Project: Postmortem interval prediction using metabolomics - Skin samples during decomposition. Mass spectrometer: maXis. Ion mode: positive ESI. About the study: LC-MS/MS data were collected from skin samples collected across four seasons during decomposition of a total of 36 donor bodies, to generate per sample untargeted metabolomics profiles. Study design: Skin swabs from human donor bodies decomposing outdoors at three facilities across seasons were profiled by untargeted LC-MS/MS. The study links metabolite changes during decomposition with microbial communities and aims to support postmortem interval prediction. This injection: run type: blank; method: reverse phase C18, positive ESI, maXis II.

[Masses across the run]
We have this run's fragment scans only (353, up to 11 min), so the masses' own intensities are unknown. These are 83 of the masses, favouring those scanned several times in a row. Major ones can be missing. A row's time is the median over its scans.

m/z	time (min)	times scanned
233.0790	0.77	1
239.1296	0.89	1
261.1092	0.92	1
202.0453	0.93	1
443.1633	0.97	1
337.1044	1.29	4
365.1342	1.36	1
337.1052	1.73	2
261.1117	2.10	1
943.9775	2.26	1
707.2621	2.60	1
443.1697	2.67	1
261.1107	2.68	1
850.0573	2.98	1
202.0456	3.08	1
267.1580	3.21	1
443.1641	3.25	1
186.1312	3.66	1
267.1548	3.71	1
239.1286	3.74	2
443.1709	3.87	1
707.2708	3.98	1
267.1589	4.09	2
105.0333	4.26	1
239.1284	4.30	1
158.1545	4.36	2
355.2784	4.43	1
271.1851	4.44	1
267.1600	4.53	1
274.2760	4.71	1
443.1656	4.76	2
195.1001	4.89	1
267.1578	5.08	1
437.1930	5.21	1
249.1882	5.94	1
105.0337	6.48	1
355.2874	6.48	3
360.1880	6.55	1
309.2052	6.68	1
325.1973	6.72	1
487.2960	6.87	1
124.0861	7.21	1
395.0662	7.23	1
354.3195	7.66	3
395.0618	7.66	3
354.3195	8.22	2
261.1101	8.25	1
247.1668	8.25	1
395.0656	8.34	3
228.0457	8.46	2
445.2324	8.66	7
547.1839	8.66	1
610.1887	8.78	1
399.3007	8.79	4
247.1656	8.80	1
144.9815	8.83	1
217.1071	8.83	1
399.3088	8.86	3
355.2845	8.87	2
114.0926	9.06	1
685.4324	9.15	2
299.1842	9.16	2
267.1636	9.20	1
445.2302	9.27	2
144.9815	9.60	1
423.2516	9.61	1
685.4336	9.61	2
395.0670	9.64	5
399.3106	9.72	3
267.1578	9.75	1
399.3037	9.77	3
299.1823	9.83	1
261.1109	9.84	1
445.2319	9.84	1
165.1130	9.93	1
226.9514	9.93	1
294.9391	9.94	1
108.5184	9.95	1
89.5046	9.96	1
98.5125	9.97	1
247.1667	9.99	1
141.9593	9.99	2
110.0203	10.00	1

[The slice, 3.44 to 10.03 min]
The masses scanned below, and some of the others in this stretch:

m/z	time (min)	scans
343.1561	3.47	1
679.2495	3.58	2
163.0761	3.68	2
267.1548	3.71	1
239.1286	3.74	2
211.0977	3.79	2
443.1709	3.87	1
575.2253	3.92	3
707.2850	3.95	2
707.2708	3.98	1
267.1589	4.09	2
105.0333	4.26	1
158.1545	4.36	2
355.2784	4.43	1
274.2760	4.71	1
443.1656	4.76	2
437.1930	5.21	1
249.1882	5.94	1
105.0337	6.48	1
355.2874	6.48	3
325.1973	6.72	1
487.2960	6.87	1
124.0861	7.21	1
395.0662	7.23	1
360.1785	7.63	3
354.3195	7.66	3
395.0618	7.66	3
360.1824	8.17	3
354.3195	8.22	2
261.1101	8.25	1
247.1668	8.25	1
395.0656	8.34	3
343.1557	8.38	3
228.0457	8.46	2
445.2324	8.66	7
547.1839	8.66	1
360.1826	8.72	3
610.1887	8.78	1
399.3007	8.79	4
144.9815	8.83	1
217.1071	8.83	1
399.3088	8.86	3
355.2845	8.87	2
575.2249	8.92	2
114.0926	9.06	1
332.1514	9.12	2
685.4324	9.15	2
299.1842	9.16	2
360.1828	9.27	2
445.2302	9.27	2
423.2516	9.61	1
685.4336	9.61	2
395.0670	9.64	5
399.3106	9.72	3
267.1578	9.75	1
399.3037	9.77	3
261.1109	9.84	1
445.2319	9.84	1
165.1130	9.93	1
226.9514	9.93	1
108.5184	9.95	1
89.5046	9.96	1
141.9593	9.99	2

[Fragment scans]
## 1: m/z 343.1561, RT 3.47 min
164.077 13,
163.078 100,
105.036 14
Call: The ion is C20H23O5+. This scan alone may not settle the call. Some main peaks are unassigned, so the spectrum may be mixed.

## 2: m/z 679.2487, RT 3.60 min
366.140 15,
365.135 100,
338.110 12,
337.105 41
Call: Tentative composition C35H35N8O5S+. This scan alone may not settle the call.
Candidates for C35H34N8O5S [M+H]+, with the chance of each:
  0.18 [C-]#[N+]C(=Cc1cc2c(s1)-c1ccc(N(C)CCOC(=O)NCc3ccc(COc4nc(N)nc5nc[nH]c45)cc3)cc1C2(C)C)C(=O)OC
  0.10 COC(=O)C(C#N)=Cc1cc2c(s1)-c1ccc(N(C)CCOC(=O)NCc3ccc(COc4nc(N)nc5nc[nH]c45)cc3)cc1C2(C)C
  0.72 not listed

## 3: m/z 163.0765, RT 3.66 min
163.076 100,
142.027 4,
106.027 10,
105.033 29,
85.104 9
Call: Ion C10H11O2+, likely [M+H]+ of C10H10O2; structure open. This scan alone may not settle the call.
Peaks:
  105.033 = C7H5O+ (loss of C3H6O)
  163.076 = precursor
Candidates for C10H10O2 [M+H]+, with the chance of each:
  0.28 Allyl benzoate, C=CCOC(=O)c1ccccc1
  0.08 Benzoylacetone, CC(=O)CC(=O)c1ccccc1
  0.05 1-(7-methoxycyclohepta-1,3,4,6-tetraen-1-yl)ethanone, COC1=CC=C=CC=C1C(C)=O
  0.59 not listed

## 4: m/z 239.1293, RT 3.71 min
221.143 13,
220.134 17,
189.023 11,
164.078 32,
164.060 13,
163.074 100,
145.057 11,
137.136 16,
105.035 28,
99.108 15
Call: Ion C13H19O4+, likely [M+H]+ of C13H18O4; structure open. Class: Benzene and substituted derivatives. This scan alone may not settle the call.
Peaks:
  105.035 = C7H5O+
  163.074 = C10H11O2+ (loss of C3H8O2)

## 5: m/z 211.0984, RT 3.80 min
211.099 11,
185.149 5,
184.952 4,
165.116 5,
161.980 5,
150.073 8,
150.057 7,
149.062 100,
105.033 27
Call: The ion is C11H15O4+. This scan alone may not settle the call. Some main peaks are unassigned, so the spectrum may be mixed.

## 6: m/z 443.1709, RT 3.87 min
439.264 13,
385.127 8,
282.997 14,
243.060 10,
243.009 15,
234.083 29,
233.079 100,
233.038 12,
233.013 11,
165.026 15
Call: The ion is C22H28NaO8+. This scan alone may not settle the call.

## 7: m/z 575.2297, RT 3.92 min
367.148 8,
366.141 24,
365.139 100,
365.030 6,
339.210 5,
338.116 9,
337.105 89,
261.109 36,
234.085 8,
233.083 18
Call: Ion C31H36NaO9+, likely [M+Na]+ of C31H36O9; structure open. This scan alone may not settle the call.
Peaks:
  233.083 = C13H13O4+
  261.109 = C13H18NaO4+
  367.148 = C20H24NaO5+

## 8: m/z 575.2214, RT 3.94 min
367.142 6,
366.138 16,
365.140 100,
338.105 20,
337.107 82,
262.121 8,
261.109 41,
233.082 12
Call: Ion C31H36NaO9+, likely [M+Na]+ of C31H36O9; structure open.
Peaks:
  233.082 = C13H13O4+
  261.109 = C13H18NaO4+

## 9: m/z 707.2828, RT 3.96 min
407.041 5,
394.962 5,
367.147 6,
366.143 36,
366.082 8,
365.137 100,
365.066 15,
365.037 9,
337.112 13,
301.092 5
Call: Tentative composition C40H44NaO10+. This ion alone may not settle the call.

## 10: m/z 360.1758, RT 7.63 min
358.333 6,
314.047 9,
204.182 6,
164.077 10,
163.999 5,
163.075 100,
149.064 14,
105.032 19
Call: Likely Di(propylene glycol) dibenzoate, CC(COCC(C)OC(=O)c1ccccc1)OC(=O)c1ccccc1 or a close isomer (C20H22O5, [M+NH4]+). This scan alone may not settle the call.
Peaks:
  163.075 = C10H11O2+
Candidates for C20H22O5 [M+NH4]+, with the chance of each:
  0.46 Di(propylene glycol) dibenzoate, CC(COCC(C)OC(=O)c1ccccc1)OC(=O)c1ccccc1
  0.19 2-(2-benzoyloxypropoxy)propyl benzoate, CC(COC(=O)c1ccccc1)OCC(C)OC(=O)c1ccccc1
  0.09 2-(1-benzoyloxypropan-2-yloxy)propyl benzoate, CC(COC(=O)c1ccccc1)OC(C)COC(=O)c1ccccc1
  0.08 3-(3-benzoyloxypropoxy)propyl benzoate, O=C(OCCCOCCCOC(=O)c1ccccc1)c1ccccc1
  0.18 not listed

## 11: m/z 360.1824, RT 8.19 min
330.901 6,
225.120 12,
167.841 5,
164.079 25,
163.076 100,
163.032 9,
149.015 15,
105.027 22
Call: [M+NH4]+ of C20H22O5; a weak lead is Di(propylene glycol) dibenzoate, CC(COCC(C)OC(=O)c1ccccc1)OC(=O)c1ccccc1 or something close to it. This scan alone may not settle the call.
Peaks:
  163.076 = C10H11O2+
Candidates for C20H22O5 [M+NH4]+, with the chance of each:
  0.26 Di(propylene glycol) dibenzoate, CC(COCC(C)OC(=O)c1ccccc1)OC(=O)c1ccccc1
  0.09 2-(2-benzoyloxypropoxy)propyl benzoate, CC(COC(=O)c1ccccc1)OCC(C)OC(=O)c1ccccc1
  0.08 2-(1-benzoyloxypropan-2-yloxy)propyl benzoate, CC(COC(=O)c1ccccc1)OC(C)COC(=O)c1ccccc1
  0.06 3-(3-benzoyloxypropoxy)propyl benzoate, O=C(OCCCOCCCOC(=O)c1ccccc1)c1ccccc1
  0.51 not listed

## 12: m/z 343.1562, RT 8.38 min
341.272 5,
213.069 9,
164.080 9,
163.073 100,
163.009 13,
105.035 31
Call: The ion is C20H23O5+. This scan alone may not settle the call. Some main peaks are unassigned, so the spectrum may be mixed.

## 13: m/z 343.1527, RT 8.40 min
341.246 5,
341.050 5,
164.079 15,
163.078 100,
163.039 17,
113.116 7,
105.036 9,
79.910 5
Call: The ion is C20H23O5+. This scan alone may not settle the call. Some main peaks are unassigned, so the spectrum may be mixed.

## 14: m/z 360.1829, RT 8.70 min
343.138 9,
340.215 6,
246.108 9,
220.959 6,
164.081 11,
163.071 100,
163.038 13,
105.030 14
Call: Tentative composition C20H26NO5+. This scan alone may not settle the call. Some main peaks are unassigned, so the spectrum may be mixed.

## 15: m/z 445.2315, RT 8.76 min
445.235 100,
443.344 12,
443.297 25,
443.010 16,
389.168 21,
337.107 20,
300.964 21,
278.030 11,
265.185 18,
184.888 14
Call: Tentative composition C20H39NaO7P+. This ion alone may not settle the call.

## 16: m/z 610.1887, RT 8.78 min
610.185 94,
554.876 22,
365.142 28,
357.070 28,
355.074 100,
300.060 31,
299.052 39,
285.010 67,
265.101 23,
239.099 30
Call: Candidate ion formulas, none certain: C31H32NO12+, score 0.10.

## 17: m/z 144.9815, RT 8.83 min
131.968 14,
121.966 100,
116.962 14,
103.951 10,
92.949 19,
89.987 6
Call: Likely inorganic or metal-containing ion.

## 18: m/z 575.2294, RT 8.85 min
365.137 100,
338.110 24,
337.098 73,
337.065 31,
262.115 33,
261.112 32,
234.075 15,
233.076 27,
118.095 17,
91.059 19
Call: Tentative composition C31H36NaO9+. This scan alone may not settle the call.
Peaks:
  337.065 = C17H14NaO6+

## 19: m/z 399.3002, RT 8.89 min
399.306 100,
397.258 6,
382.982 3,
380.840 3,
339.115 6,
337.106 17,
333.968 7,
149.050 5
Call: Tentative composition C28H40Na+. This ion alone may not settle the call.

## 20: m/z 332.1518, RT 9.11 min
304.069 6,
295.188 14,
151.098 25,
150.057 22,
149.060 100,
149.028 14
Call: Tentative composition C18H22NO5+. This scan alone may not settle the call.
Peaks:
  149.060 = C9H9O2+
  150.057 = C8H8NO2+
  151.098 = C6H15O4+

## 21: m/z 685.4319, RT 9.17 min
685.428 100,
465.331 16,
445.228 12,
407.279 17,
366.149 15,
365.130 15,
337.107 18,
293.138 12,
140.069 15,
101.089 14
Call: Tentative composition C42H63NaO4P+. This ion alone may not settle the call.

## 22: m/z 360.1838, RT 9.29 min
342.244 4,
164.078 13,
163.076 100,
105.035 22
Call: Likely Di(propylene glycol) dibenzoate, CC(COCC(C)OC(=O)c1ccccc1)OC(=O)c1ccccc1 or a close isomer (C20H22O5, [M+NH4]+). This scan alone may not settle the call.
Peaks:
  105.035 = C7H5O+
  163.076 = C10H11O2+
Candidates for C20H22O5 [M+NH4]+, with the chance of each:
  0.46 Di(propylene glycol) dibenzoate, CC(COCC(C)OC(=O)c1ccccc1)OC(=O)c1ccccc1
  0.19 2-(2-benzoyloxypropoxy)propyl benzoate, CC(COC(=O)c1ccccc1)OCC(C)OC(=O)c1ccccc1
  0.09 2-(1-benzoyloxypropan-2-yloxy)propyl benzoate, CC(COC(=O)c1ccccc1)OC(C)COC(=O)c1ccccc1
  0.08 3-(3-benzoyloxypropoxy)propyl benzoate, O=C(OCCCOCCCOC(=O)c1ccccc1)c1ccccc1
  0.18 not listed

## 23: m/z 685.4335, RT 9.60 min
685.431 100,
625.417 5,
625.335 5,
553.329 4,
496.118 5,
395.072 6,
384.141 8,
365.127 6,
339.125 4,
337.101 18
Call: Tentative composition C42H63NaO4P+. This ion alone may not settle the call.

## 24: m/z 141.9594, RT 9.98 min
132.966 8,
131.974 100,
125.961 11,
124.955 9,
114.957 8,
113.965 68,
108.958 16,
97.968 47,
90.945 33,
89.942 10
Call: Likely inorganic or metal-containing ion.

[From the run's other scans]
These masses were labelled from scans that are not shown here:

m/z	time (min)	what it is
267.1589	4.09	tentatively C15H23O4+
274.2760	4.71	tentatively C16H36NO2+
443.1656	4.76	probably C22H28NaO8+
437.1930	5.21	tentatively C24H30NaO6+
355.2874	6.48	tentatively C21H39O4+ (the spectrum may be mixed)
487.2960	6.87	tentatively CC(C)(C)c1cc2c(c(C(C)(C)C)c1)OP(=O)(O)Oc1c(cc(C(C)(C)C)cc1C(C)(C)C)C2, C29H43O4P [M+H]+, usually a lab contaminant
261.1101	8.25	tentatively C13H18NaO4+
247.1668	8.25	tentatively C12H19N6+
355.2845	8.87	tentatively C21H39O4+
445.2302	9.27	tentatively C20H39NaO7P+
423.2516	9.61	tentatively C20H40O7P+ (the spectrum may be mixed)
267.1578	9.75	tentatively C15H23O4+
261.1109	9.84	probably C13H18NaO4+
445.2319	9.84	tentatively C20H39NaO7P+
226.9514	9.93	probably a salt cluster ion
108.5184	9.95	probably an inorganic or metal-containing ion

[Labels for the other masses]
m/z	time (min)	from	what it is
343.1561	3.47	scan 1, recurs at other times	probably C20H23O5+ (the spectrum may be mixed) (perhaps background, or a peak's tail)
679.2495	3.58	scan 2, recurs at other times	tentatively C35H35N8O5S+ (perhaps background, or a peak's tail)
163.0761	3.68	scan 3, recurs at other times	probably C10H10O2 [M+H]+ (perhaps background, or a peak's tail)
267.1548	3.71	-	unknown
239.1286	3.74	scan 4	probably C13H18O4 [M+H]+
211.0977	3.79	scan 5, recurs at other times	probably C11H15O4+ (the spectrum may be mixed) (perhaps background, or a peak's tail)
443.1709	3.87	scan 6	probably C22H28NaO8+
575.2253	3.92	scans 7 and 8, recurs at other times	probably C31H36O9 [M+Na]+ (perhaps background, or a peak's tail)
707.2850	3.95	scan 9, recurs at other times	tentatively C40H44NaO10+ (perhaps background, or a peak's tail)
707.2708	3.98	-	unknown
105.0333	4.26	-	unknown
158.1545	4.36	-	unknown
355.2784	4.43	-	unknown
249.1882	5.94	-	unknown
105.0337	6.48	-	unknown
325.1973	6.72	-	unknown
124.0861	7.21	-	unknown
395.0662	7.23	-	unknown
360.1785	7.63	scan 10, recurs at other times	likely Di(propylene glycol) dibenzoate or an isomer, C20H22O5 [M+NH4]+, usually a lab contaminant (perhaps background, or a peak's tail)
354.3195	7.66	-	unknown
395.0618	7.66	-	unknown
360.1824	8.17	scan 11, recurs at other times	tentatively Di(propylene glycol) dibenzoate or an isomer, C20H22O5 [M+NH4]+, usually a lab contaminant (perhaps background, or a peak's tail)
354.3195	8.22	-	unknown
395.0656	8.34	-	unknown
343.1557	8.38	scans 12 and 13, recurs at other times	probably C20H23O5+ (the spectrum may be mixed) (perhaps background, or a peak's tail)
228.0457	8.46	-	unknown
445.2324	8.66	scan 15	tentatively C20H39NaO7P+
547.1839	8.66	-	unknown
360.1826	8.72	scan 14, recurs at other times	tentatively C20H26NO5+ (the spectrum may be mixed) (perhaps background, or a peak's tail)
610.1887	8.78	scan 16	unknown
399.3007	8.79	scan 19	tentatively C28H40Na+
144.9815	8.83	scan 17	probably an inorganic or metal-containing ion
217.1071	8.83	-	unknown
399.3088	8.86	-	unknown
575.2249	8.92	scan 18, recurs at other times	tentatively C31H36NaO9+ (perhaps background, or a peak's tail)
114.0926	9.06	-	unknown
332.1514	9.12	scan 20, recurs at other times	tentatively C18H22NO5+ (perhaps background, or a peak's tail)
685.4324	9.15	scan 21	tentatively C42H63NaO4P+
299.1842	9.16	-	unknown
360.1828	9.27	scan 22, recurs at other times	likely Di(propylene glycol) dibenzoate or an isomer, C20H22O5 [M+NH4]+, usually a lab contaminant (perhaps background, or a peak's tail)
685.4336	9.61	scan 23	tentatively C42H63NaO4P+
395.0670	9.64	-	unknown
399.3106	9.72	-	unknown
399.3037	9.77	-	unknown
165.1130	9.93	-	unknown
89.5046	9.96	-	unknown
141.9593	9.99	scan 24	probably an inorganic or metal-containing ion